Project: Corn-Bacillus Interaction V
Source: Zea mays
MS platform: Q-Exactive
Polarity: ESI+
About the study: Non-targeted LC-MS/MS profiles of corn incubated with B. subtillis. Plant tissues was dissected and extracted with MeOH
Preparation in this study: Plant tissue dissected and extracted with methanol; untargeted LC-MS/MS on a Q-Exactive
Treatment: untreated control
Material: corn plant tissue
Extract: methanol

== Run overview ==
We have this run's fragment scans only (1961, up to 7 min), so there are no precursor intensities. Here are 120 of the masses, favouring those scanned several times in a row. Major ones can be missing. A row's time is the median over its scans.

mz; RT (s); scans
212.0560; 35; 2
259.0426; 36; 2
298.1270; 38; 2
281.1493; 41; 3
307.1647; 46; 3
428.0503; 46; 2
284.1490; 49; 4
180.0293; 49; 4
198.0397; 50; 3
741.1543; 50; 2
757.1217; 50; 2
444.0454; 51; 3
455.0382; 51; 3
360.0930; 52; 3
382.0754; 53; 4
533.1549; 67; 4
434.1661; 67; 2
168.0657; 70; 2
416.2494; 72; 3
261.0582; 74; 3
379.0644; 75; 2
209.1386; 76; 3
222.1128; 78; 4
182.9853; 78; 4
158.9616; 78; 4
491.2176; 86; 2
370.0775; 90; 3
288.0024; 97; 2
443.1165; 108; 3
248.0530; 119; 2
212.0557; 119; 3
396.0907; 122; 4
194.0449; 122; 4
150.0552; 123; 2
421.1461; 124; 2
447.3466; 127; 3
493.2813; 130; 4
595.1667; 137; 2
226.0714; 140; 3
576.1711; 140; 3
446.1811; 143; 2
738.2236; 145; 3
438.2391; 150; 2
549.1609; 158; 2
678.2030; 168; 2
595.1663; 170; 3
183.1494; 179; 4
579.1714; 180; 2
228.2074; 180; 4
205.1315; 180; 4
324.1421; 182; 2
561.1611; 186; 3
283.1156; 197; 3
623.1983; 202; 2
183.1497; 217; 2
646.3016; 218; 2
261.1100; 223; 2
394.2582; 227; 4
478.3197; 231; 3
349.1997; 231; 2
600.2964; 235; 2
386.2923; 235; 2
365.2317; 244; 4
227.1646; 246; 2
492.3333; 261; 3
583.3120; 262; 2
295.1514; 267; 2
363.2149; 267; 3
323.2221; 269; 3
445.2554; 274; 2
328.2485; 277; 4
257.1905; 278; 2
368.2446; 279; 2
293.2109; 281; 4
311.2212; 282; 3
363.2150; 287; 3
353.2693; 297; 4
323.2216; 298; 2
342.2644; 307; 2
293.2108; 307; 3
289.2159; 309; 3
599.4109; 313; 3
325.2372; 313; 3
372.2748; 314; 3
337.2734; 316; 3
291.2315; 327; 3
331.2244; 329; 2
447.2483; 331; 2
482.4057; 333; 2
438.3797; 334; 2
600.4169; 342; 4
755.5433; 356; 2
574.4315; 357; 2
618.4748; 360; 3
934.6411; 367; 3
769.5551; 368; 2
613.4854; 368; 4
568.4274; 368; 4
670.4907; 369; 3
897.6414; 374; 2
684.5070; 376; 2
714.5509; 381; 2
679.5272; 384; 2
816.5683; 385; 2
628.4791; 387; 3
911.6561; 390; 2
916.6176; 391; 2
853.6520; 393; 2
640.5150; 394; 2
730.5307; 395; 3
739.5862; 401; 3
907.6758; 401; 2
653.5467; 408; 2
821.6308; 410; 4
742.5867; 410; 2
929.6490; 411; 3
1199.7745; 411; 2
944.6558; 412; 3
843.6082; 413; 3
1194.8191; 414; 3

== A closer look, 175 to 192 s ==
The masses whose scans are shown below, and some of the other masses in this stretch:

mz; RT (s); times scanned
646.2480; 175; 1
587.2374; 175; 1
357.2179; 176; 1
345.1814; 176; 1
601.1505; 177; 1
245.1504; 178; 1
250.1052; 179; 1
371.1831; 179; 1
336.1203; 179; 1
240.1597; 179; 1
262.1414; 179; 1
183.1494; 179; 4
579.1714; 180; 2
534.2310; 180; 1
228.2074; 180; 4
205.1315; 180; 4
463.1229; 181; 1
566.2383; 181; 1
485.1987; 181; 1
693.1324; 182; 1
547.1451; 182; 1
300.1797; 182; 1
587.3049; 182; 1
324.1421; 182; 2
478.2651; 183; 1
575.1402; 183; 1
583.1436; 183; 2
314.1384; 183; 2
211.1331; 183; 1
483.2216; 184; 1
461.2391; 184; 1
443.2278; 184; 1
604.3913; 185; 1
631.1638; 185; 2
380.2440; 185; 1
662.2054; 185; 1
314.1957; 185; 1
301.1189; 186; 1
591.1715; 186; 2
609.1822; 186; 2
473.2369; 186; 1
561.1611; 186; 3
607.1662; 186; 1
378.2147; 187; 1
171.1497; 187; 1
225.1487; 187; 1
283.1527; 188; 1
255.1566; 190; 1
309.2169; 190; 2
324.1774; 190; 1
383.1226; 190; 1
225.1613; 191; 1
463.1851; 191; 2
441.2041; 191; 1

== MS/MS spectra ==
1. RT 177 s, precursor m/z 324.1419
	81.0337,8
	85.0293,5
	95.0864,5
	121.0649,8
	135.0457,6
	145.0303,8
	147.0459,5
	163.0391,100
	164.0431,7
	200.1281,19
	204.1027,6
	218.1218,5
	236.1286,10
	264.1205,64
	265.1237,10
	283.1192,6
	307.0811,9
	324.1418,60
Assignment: Ion formula probably C14H23NNaO6+. The call may need more than this one scan.
Peak assignments:
81.0337 C5H5O+
85.0293 C4H5O2+
95.0864 C7H11+
121.0649 C8H9O+
163.0391 C9H7O3+
200.1281 C10H18NO3+
204.1027 C12H14NO2+
236.1286 C13H18NO3+
264.1205 C12H19NNaO4+ (C2H4O2 lost)
283.1192 C14H19O6+
324.1418 C14H23NNaO6+ precursor

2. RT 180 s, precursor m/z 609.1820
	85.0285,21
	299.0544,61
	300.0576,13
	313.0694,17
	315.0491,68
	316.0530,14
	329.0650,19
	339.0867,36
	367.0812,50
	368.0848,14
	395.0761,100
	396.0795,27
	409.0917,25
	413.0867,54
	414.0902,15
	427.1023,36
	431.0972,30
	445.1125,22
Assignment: Ion formula C28H33O15+; adduct and structure open. Class: Flavonoids.
Peak assignments:
85.0285 C4H5O2+
299.0544 C16H11O6+
313.0694 C17H13O6+
315.0491 C16H11O7+
329.0650 C17H13O7+
339.0867 C19H15O6+
367.0812 C20H15O7+
413.0867 C21H17O9+
427.1023 C22H19O9+
431.0972 C21H19O10+
445.1125 C22H21O10+

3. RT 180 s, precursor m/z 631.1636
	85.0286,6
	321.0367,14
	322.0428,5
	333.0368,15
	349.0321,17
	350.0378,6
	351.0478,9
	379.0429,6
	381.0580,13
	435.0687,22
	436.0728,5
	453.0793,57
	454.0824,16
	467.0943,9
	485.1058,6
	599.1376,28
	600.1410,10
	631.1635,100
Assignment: Tentatively COc1cc2oc(-c3ccc(O)c(O)c3)cc(=O)c2c(O)c1C1OC(CO)C(O)C(O)C1OC1OC(C)C(O)C(O)C1O or a related isomer (C28H32O15, [M+Na]+).
Peak assignments:
85.0286 C4H5O2+
321.0367 C16H10NaO6+
333.0368 C17H10NaO6+
349.0321 C17H10NaO7+
351.0478 C17H12NaO7+
379.0429 C18H12NaO8+
381.0580 C18H14NaO8+
435.0687 C21H16NaO9+
453.0793 C21H18NaO10+
467.0943 C22H20NaO10+
485.1058 C22H22NaO11+
599.1376 C27H28NaO14+ (CH4O lost)
631.1635 C28H32NaO15+ precursor

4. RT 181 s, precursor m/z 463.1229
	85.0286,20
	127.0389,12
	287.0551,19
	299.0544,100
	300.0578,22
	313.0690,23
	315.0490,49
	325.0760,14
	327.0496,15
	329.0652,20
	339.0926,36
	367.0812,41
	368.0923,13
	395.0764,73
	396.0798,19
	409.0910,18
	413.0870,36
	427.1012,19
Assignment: Ion formula C22H23O11+; adduct and structure open.
Peak assignments:
85.0286 C4H5O2+
127.0389 C6H7O3+
287.0551 C15H11O6+
299.0544 C16H11O6+
313.0690 C17H13O6+
315.0490 C16H11O7+
325.0760 C11H17O11+
327.0496 C17H11O7+
329.0652 C17H13O7+
367.0812 C20H15O7+
395.0764 C21H15O8+
409.0910 C22H17O8+ (3 H2O lost)
413.0870 C21H17O9+
427.1012 C22H19O9+ (2 H2O lost)

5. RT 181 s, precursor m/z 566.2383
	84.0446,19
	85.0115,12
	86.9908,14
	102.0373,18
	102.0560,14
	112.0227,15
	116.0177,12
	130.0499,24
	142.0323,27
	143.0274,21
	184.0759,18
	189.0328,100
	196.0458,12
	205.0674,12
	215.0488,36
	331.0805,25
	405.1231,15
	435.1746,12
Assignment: Ion formula probably C23H40N3O11S+.
Peak assignments:
84.0446 C4H6NO+
85.0115 C4H5S+
86.9908 C3H3OS+
102.0373 C4H8NS+
102.0560 C4H8NO2+
130.0499 C5H8NO3+
142.0323 C6H8NOS+
143.0274 C5H7N2OS+
196.0458 C5H10NO7+
205.0674 C12H13OS+
331.0805 C9H19N2O9S+
405.1231 C17H25O9S+
435.1746 C21H27N2O8+

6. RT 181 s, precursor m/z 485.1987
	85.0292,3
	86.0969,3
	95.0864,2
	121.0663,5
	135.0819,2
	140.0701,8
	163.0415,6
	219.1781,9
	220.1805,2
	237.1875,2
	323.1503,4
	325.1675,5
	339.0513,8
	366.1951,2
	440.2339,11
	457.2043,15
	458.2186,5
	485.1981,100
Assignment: Losses from the precursor: CO to 457.2043. Fragments with one fitting formula: 95.0864 C7H11+, 86.0969 C5H12N+, 85.0292 C4H5O2+. Commonly read as 86.0969 (leucine or isoleucine immonium), though other structures fit. No formula scored well. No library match.

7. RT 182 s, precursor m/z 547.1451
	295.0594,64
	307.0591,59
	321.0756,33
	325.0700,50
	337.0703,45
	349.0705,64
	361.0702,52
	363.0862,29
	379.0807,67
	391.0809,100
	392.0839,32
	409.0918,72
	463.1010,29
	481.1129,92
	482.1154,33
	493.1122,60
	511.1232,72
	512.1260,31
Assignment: Ion formula C26H27O13+; adduct and structure open. Class: Flavonoids.
Peak assignments:
295.0594 C17H11O5+
307.0591 C18H11O5+
321.0756 C19H13O5+
325.0700 C18H13O6+
337.0703 C19H13O6+
349.0705 C20H13O6+
363.0862 C21H15O6+
379.0807 C21H15O7+
409.0918 C22H17O8+
463.1010 C25H19O9+
481.1129 C25H21O10+
493.1122 C26H21O10+ (3 H2O lost)
511.1232 C26H23O11+ (2 H2O lost)

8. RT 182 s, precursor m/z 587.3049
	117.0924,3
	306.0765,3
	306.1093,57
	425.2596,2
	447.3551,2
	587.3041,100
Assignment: Tentatively Mizagliflozin, Cc1cc(OCCCNCC(C)(C)C(N)=O)ccc1Cc1c(OC2OC(CO)C(O)C(O)C2O)n[nH]c1C(C)C or a related isomer (C28H44N4O8, [M+Na]+).
Chance of each structure for C28H44N4O8 [M+Na]+:
Mizagliflozin, Cc1cc(OCCCNCC(C)(C)C(N)=O)ccc1Cc1c(OC2OC(CO)C(O)C(O)C2O)n[nH]c1C(C)C: 0.27
not listed: 0.73
Peak assignments:
306.0765 C18H12NO4+
587.3041 C28H44N4NaO8+ precursor

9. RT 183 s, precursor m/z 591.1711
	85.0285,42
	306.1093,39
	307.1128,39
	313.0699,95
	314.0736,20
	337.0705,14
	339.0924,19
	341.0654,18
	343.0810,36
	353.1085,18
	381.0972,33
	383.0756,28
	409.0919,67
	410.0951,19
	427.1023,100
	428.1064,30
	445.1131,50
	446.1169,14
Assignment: Likely formula C28H30O14 ([M+H]+, ion C28H31O14+). Class: Flavonoids.
Peak assignments:
85.0285 C4H5O2+
306.1093 C16H18O6+•
307.1128 C23H15O+
313.0699 C17H13O6+
337.0705 C19H13O6+
339.0924 C12H19O11+
341.0654 C18H13O7+
343.0810 C18H15O7+
353.1085 C13H21O11+
381.0972 C21H17O7+
383.0756 C20H15O8+
409.0919 C22H17O8+
427.1023 C22H19O9+
445.1131 C22H21O10+

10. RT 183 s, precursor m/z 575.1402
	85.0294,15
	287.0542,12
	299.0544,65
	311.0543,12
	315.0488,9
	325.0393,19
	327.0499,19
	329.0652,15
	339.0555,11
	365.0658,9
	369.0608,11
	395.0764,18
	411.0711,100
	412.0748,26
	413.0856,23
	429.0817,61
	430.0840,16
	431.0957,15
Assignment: Likely formula C27H26O14 ([M+H]+, ion C27H27O14+). Class: Flavonoids.
Peak assignments:
85.0294 C4H5O2+
287.0542 C15H11O6+
299.0544 C16H11O6+
311.0543 C17H11O6+
315.0488 C16H11O7+
325.0393 C10H13O12+
327.0499 C17H11O7+
329.0652 C17H13O7+
339.0555 C11H15O12+
365.0658 C20H13O7+
369.0608 C19H13O8+
395.0764 C21H15O8+
411.0711 C21H15O9+
413.0856 C21H17O9+
429.0817 C21H17O10+
431.0957 C21H19O10+

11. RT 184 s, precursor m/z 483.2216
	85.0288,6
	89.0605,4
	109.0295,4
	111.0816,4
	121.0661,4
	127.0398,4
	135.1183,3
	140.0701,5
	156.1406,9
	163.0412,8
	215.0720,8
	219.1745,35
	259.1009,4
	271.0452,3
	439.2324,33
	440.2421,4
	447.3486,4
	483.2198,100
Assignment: Likely formula C22H36O10 ([M+Na]+, ion C22H36NaO10+). A better scan would help confirm this.
Peak assignments:
85.0288 C4H5O2+
89.0605 C4H9O2+
109.0295 C6H5O2+
111.0816 C7H11O+
127.0398 C6H7O3+
219.1745 C15H23O+
259.1009 C8H19O9+
271.0452 C11H11O8+
439.2324 C21H36NaO8+ (CO2 lost)
483.2198 C22H36NaO10+ precursor

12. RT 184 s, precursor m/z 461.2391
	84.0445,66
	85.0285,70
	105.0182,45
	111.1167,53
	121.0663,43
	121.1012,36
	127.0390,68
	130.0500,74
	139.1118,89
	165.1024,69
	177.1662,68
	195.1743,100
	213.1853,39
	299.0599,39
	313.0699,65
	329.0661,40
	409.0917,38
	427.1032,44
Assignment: Appears at about the same time as scan 11, and together they fit one molecule, C22H36O10, as [M+Na]+ there and [M+H]+ here. So this ion is probably C22H37O10+.

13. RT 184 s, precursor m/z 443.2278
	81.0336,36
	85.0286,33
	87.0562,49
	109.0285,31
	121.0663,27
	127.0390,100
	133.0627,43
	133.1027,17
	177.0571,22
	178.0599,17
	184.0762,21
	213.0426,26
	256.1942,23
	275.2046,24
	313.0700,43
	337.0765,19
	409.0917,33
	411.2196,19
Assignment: Fragments with one fitting formula: 87.0562 C3H7N2O+, 85.0286 C4H5O2+. No formula scored well. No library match.

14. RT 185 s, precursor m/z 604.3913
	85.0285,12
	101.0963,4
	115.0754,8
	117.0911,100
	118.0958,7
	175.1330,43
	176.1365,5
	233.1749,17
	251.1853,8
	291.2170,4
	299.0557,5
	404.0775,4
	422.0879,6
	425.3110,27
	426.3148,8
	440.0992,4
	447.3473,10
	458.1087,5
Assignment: Likely formula C27H54O13 ([M+NH4]+, ion C27H58NO13+).
Chance of each structure for C27H54O13 [M+NH4]+:
CC(O)COC(C)COC(C)COC(C)COC(C)COC(C)COC(C)COC1OC(CO)C(O)C(O)C1O (in silico): 0.14
CC(CO)OCC(C)OCC(C)OCC(C)OCC(C)OCC(C)OCC(C)OC1OC(CO)C(O)C(O)C1O (in silico): 0.04
not listed: 0.82
Peak assignments:
85.0285 C4H5O2+
115.0754 C6H11O2+
117.0911 C6H13O2+
175.1330 C9H19O3+
233.1749 C12H25O4+
251.1853 C12H27O5+
425.3110 C21H45O8+

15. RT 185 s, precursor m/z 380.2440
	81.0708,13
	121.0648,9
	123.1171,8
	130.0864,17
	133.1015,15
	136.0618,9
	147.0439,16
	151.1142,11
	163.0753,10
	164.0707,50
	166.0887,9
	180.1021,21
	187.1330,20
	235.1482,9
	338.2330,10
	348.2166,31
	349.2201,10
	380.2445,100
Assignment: Likely formula C21H33NO5 ([M+H]+, ion C21H34NO5+).
Peak assignments:
81.0708 C6H9+
121.0648 C8H9O+
123.1171 C9H15+
130.0864 C6H12NO2+
133.1015 C10H13+
147.0439 C9H7O2+
163.0753 C10H11O2+
164.0707 C9H10NO2+
180.1021 C10H14NO2+
187.1330 C10H19O3+
235.1482 C18H19+
338.2330 C19H32NO4+ (C2H2O lost)
348.2166 C20H30NO4+ (CH4O lost)
380.2445 C21H34NO5+ precursor

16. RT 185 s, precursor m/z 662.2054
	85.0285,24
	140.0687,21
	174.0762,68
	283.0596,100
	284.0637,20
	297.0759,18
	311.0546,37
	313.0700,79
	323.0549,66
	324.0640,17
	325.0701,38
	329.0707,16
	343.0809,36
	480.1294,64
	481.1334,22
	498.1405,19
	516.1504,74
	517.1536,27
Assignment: Likely formula C31H35NO15 ([M+H]+, ion C31H36NO15+).
Peak assignments:
85.0285 C4H5O2+
174.0762 C7H12NO4+
283.0596 C16H11O5+
297.0759 C17H13O5+
311.0546 C17H11O6+
313.0700 C17H13O6+
323.0549 C18H11O6+
325.0701 C18H13O6+
329.0707 C10H17O12+
343.0809 C18H15O7+
480.1294 C25H22NO9+
498.1405 C25H24NO10+
516.1504 C25H26NO11+

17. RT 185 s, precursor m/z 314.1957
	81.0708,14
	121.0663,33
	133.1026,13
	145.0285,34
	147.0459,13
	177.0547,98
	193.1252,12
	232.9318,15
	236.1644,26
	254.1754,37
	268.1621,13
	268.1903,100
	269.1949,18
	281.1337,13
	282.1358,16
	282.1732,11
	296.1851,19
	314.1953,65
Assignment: Likely formula C16H27NO5 ([M+H]+, ion C16H28NO5+).

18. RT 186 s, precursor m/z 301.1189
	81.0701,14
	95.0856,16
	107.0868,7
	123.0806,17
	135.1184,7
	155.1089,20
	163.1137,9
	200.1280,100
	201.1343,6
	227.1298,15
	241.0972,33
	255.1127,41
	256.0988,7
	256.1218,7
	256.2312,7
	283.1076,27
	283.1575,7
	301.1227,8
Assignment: Likely formula C16H16N2O4 ([M+H]+, ion C16H17N2O4+). A better scan would help confirm this.
Peak assignments:
81.0701 C6H9+
95.0856 C7H11+
123.0806 C8H11O+
227.1298 C15H17NO+•
241.0972 C14H13N2O2+ (C2H4O2 lost)
255.1127 C15H15N2O2+ (CH2O2 lost)
283.1076 C16H15N2O3+ (H2O lost)

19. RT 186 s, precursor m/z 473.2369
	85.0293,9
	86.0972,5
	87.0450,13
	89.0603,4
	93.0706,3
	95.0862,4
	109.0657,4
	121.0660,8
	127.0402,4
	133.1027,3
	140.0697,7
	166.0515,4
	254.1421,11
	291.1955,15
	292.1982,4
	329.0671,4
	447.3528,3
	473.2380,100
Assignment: Fragments with one fitting formula: 109.0657 C7H9O+, 95.0862 C7H11+, 93.0706 C7H9+, 89.0603 C4H9O2+, 87.0450 C4H7O2+, 86.0972 C5H12N+, 85.0293 C4H5O2+. Commonly read as 89.0603 (polyethylene glycol unit), though other structures fit. No formula scored well. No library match.

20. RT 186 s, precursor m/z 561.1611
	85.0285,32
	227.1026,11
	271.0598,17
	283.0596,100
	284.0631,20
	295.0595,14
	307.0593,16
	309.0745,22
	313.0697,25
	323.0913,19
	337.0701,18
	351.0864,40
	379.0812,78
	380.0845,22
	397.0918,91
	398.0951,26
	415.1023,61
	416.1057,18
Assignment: [M+H]+ of C27H28O13: cassiaoccidentalin A, CC1OC(c2c(O)cc3oc(-c4ccc(O)cc4)cc(=O)c3c2O)C(OC2OC(C)C(O)C(O)C2O)C(=O)C1O, or an isomer much like it. Class: Flavonoids.
Chance of each structure for C27H28O13 [M+H]+:
cassiaoccidentalin A, CC1OC(c2c(O)cc3oc(-c4ccc(O)cc4)cc(=O)c3c2O)C(OC2OC(C)C(O)C(O)C2O)C(=O)C1O: 0.17
CC1OC(c2c(O)cc(O)c3c(=O)cc(-c4ccc(O)cc4)oc23)C(OC2OC(C)C(O)C(O)C2O)C(=O)C1O: 0.04
not listed: 0.79
Peak assignments:
85.0285 C4H5O2+
271.0598 C15H11O5+
283.0596 C16H11O5+
295.0595 C17H11O5+
307.0593 C18H11O5+
309.0745 C18H13O5+
313.0697 C17H13O6+
323.0913 C19H15O5+
337.0701 C19H13O6+
351.0864 C20H15O6+
379.0812 C21H15O7+
397.0918 C21H17O8+
415.1023 C21H19O9+

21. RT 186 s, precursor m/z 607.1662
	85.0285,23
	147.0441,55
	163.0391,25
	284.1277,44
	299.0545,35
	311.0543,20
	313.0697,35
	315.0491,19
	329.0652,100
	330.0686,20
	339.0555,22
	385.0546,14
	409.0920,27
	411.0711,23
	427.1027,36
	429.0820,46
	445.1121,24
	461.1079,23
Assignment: Likely formula C28H30O15 ([M+H]+, ion C28H31O15+).
Peak assignments:
85.0285 C4H5O2+
147.0441 C9H7O2+
163.0391 C9H7O3+
299.0545 C16H11O6+
311.0543 C17H11O6+
313.0697 C17H13O6+
315.0491 C16H11O7+
329.0652 C17H13O7+
339.0555 C11H15O12+
385.0546 C19H13O9+
409.0920 C22H17O8+
411.0711 C21H15O9+
427.1027 C22H19O9+
429.0820 C21H17O10+
445.1121 C22H21O10+
461.1079 C22H21O11+

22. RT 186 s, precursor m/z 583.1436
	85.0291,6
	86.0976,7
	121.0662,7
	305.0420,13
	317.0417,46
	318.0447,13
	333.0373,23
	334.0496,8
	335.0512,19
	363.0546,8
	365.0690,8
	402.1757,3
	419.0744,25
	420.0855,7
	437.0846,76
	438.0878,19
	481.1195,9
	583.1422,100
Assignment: Comes out with scan 20, and the two masses fit one molecule, C27H28O13, as [M+H]+ there and [M+Na]+ here. So this ion is probably C27H28NaO13+.
Chance of each structure for C27H28O13 [M+Na]+:
Apimaysin, CC1OC(c2c(O)cc3oc(-c4ccc(O)cc4)cc(=O)c3c2O)C(OC2OC(C)C(O)C(O)C2O)C(O)C1=O: 0.28
CC1OC(c2c(O)cc(O)c3c(=O)cc(-c4ccc(O)cc4)oc23)C(OC2OC(C)C(O)C(O)C2O)C(O)C1=O (in silico): 0.06
not listed: 0.66
Peak assignments:
85.0291 C4H5O2+
305.0420 C16H10NaO5+
317.0417 C17H10NaO5+
333.0373 C17H10NaO6+
335.0512 C17H12NaO6+
365.0690 C11H18NaO12+
419.0744 C21H16NaO8+
437.0846 C21H18NaO9+
583.1422 C27H28NaO13+ precursor

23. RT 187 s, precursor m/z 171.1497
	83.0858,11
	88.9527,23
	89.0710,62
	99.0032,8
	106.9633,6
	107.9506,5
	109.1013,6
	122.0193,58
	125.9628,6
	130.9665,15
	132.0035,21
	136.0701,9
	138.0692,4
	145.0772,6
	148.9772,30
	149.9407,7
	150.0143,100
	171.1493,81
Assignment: Ion formula probably C9H19N2O+. The call may need more than this one scan. Much of the strong signal is not assigned to this ion.

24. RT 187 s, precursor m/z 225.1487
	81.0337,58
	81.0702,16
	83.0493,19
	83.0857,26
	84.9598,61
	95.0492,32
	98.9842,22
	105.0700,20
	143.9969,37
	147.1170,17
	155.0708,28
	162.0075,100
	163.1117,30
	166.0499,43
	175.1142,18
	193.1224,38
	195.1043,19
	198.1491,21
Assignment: Likely formula C13H20O3 ([M+H]+, ion C13H21O3+).

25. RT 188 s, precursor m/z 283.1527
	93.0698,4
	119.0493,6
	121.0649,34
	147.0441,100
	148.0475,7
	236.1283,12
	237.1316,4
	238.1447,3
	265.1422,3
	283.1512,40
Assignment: Likely formula C13H24O5 ([M+Na]+, ion C13H24NaO5+).

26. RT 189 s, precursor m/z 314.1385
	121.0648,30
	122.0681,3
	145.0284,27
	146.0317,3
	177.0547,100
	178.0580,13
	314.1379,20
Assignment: Neutral formula C18H19NO4 ([M+H]+); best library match feruloyltyramine, SMILES COc1cc(C=CC(O)=NCCc2ccc(O)cc2)ccc1O. No standard was run, so an isomer is possible. (Benzenoids / Phenols).
Peak assignments:
121.0648 C8H9O+
145.0284 C9H5O2+
177.0547 C10H9O3+
314.1379 C18H20NO4+ precursor

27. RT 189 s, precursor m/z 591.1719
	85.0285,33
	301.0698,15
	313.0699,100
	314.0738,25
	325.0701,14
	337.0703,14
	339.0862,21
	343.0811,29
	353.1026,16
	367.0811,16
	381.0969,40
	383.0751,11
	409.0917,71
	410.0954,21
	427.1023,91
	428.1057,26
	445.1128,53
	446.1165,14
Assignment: Level 3: related to the [M+H]+ ion of Cassiaoccidentalin A, CC1OC(c2c(O)cc3oc(-c4ccc(O)cc4)cc(=O)c3c2O)C(OC2OC(C)C(O)C(O)C2O)C(=O)C1O, with +CH2O (+30.0106 Da). Formula C28H30O14, [M+H]+. The scaffold is a hypothesis.
Peak assignments:
85.0285 C4H5O2+
301.0698 C16H13O6+
313.0699 C17H13O6+
325.0701 C18H13O6+
337.0703 C19H13O6+
339.0862 C19H15O6+
343.0811 C18H15O7+
353.1026 C20H17O6+
367.0811 C20H15O7+
381.0969 C21H17O7+
383.0751 C20H15O8+
409.0917 C22H17O8+
427.1023 C22H19O9+
445.1128 C22H21O10+

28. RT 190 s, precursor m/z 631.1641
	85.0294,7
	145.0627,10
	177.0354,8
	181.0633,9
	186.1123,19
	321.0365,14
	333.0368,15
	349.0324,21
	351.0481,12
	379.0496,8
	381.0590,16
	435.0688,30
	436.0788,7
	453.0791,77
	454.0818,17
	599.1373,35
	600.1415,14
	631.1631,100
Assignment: Likely formula C28H32O15 ([M+Na]+, ion C28H32NaO15+).
Peak assignments:
85.0294 C4H5O2+
145.0627 C8H10NaO+
181.0633 C11H10NaO+
321.0365 C16H10NaO6+
333.0368 C17H10NaO6+
349.0324 C17H10NaO7+
435.0688 C21H16NaO9+
453.0791 C21H18NaO10+
599.1373 C27H28NaO14+ (CH4O lost)
631.1631 C28H32NaO15+ precursor

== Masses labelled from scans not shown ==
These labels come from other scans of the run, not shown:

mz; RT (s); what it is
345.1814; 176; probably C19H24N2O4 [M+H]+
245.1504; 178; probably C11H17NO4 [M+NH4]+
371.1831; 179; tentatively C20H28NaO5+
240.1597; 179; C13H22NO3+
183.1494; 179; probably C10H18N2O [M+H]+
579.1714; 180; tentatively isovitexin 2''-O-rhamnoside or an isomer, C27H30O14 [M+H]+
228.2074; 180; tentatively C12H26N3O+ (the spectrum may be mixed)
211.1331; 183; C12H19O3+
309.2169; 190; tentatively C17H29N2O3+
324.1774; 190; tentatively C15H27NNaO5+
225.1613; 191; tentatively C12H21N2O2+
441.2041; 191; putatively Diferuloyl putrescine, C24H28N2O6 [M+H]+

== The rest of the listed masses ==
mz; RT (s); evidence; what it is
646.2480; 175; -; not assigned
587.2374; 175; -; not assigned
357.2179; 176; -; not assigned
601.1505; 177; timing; probably [M+Na]+ of the molecule that gives 579.1714 (tentatively isovitexin 2''-O-rhamnoside or an isomer)
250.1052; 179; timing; probably [M+Na]+ of the molecule that gives 245.1504 (C11H17NO4)
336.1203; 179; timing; probably [M+Na]+ of the molecule that gives 314.1384 (putatively feruloyltyramine)
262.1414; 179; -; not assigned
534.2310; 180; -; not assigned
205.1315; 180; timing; probably [M+Na]+ of the molecule that gives 183.1494 (C10H18N2O)
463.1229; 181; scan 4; C22H23O11+
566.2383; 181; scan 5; tentatively C23H40N3O11S+
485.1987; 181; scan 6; not assigned
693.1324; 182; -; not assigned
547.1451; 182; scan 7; C26H27O13+
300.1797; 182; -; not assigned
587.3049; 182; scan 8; tentatively Mizagliflozin or an isomer, C28H44N4O8 [M+Na]+
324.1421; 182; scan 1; tentatively C14H23NNaO6+
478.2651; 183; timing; probably [M+NH4]+ of the molecule that gives 461.2391 (C22H36O10)
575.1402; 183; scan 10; probably C27H26O14 [M+H]+
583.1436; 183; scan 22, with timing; probably [M+Na]+ of the molecule that gives 561.1611 (cassiaoccidentalin A or an isomer)
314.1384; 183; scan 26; putatively feruloyltyramine, C18H19NO4 [M+H]+
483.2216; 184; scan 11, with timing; probably [M+Na]+ of the molecule that gives 461.2391 (C22H36O10)
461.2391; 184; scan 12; probably C22H36O10 [M+H]+
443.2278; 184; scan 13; not assigned
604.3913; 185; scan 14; probably C27H54O13 [M+NH4]+
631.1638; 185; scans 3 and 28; tentatively COc1cc2oc(-c3ccc(O)c(O)c3)cc(=O)c2c(O)c1C1OC(CO)C(O)C(O)C1OC1OC(C)C(O)C(O)C1O or an isomer, C28H32O15 [M+Na]+
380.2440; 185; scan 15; probably C21H33NO5 [M+H]+
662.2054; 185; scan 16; probably C31H35NO15 [M+H]+
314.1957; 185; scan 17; probably C16H27NO5 [M+H]+
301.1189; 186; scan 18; probably C16H16N2O4 [M+H]+
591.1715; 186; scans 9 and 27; probably C28H30O14 [M+H]+
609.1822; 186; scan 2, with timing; probably [M+H]+ of the molecule that gives 631.1638 (C28H32O15)
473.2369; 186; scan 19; not assigned
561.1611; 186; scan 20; cassiaoccidentalin A or an isomer, C27H28O13 [M+H]+
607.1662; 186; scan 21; probably C28H30O15 [M+H]+
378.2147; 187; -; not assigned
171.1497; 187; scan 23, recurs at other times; tentatively C9H19N2O+ (the spectrum may be mixed) (perhaps background, or a peak's tail)
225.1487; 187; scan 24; probably C13H20O3 [M+H]+
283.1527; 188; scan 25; probably C13H24O5 [M+Na]+
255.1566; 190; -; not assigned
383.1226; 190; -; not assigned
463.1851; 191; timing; probably [M+Na]+ of the molecule that gives 441.2041 (putatively Diferuloyl putrescine)

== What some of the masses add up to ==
- At 178 s, 2 masses probably come from one molecule, C11H17NO4: 245.1504 [M+NH4]+ and 250.1052 [M+Na]+.
- At 179 s, 2 masses probably come from one molecule, C10H18N2O: 183.1494 [M+H]+ and 205.1315 [M+Na]+.
- At 180 s, 2 masses probably come from one molecule, tentatively isovitexin 2''-O-rhamnoside or an isomer (C27H30O14): 579.1714 [M+H]+ and 601.1505 [M+Na]+.
- At 183 s, 2 masses probably come from one molecule, putatively feruloyltyramine (C18H19NO4): 314.1384 [M+H]+ and 336.1203 [M+Na]+.
- At 184 s, 3 masses probably come from one molecule, C22H36O10: 461.2391 [M+H]+, 483.2216 [M+Na]+ and 478.2651 [M+NH4]+.
- At 185 s, 2 masses probably come from one molecule, tentatively COc1cc2oc(-c3ccc(O)c(O)c3)cc(=O)c2c(O)c1C1OC(CO)C(O)C(O)C1OC1OC(C)C(O)C(O)C1O or an isomer (C28H32O15): 631.1638 [M+Na]+ and 609.1822 [M+H]+.
- At 186 s, 2 masses probably come from one molecule, cassiaoccidentalin A or an isomer (C27H28O13): 561.1611 [M+H]+ and 583.1436 [M+Na]+.
- At 191 s, 2 masses probably come from one molecule, putatively Diferuloyl putrescine (C24H28N2O6): 441.2041 [M+H]+ and 463.1851 [M+Na]+.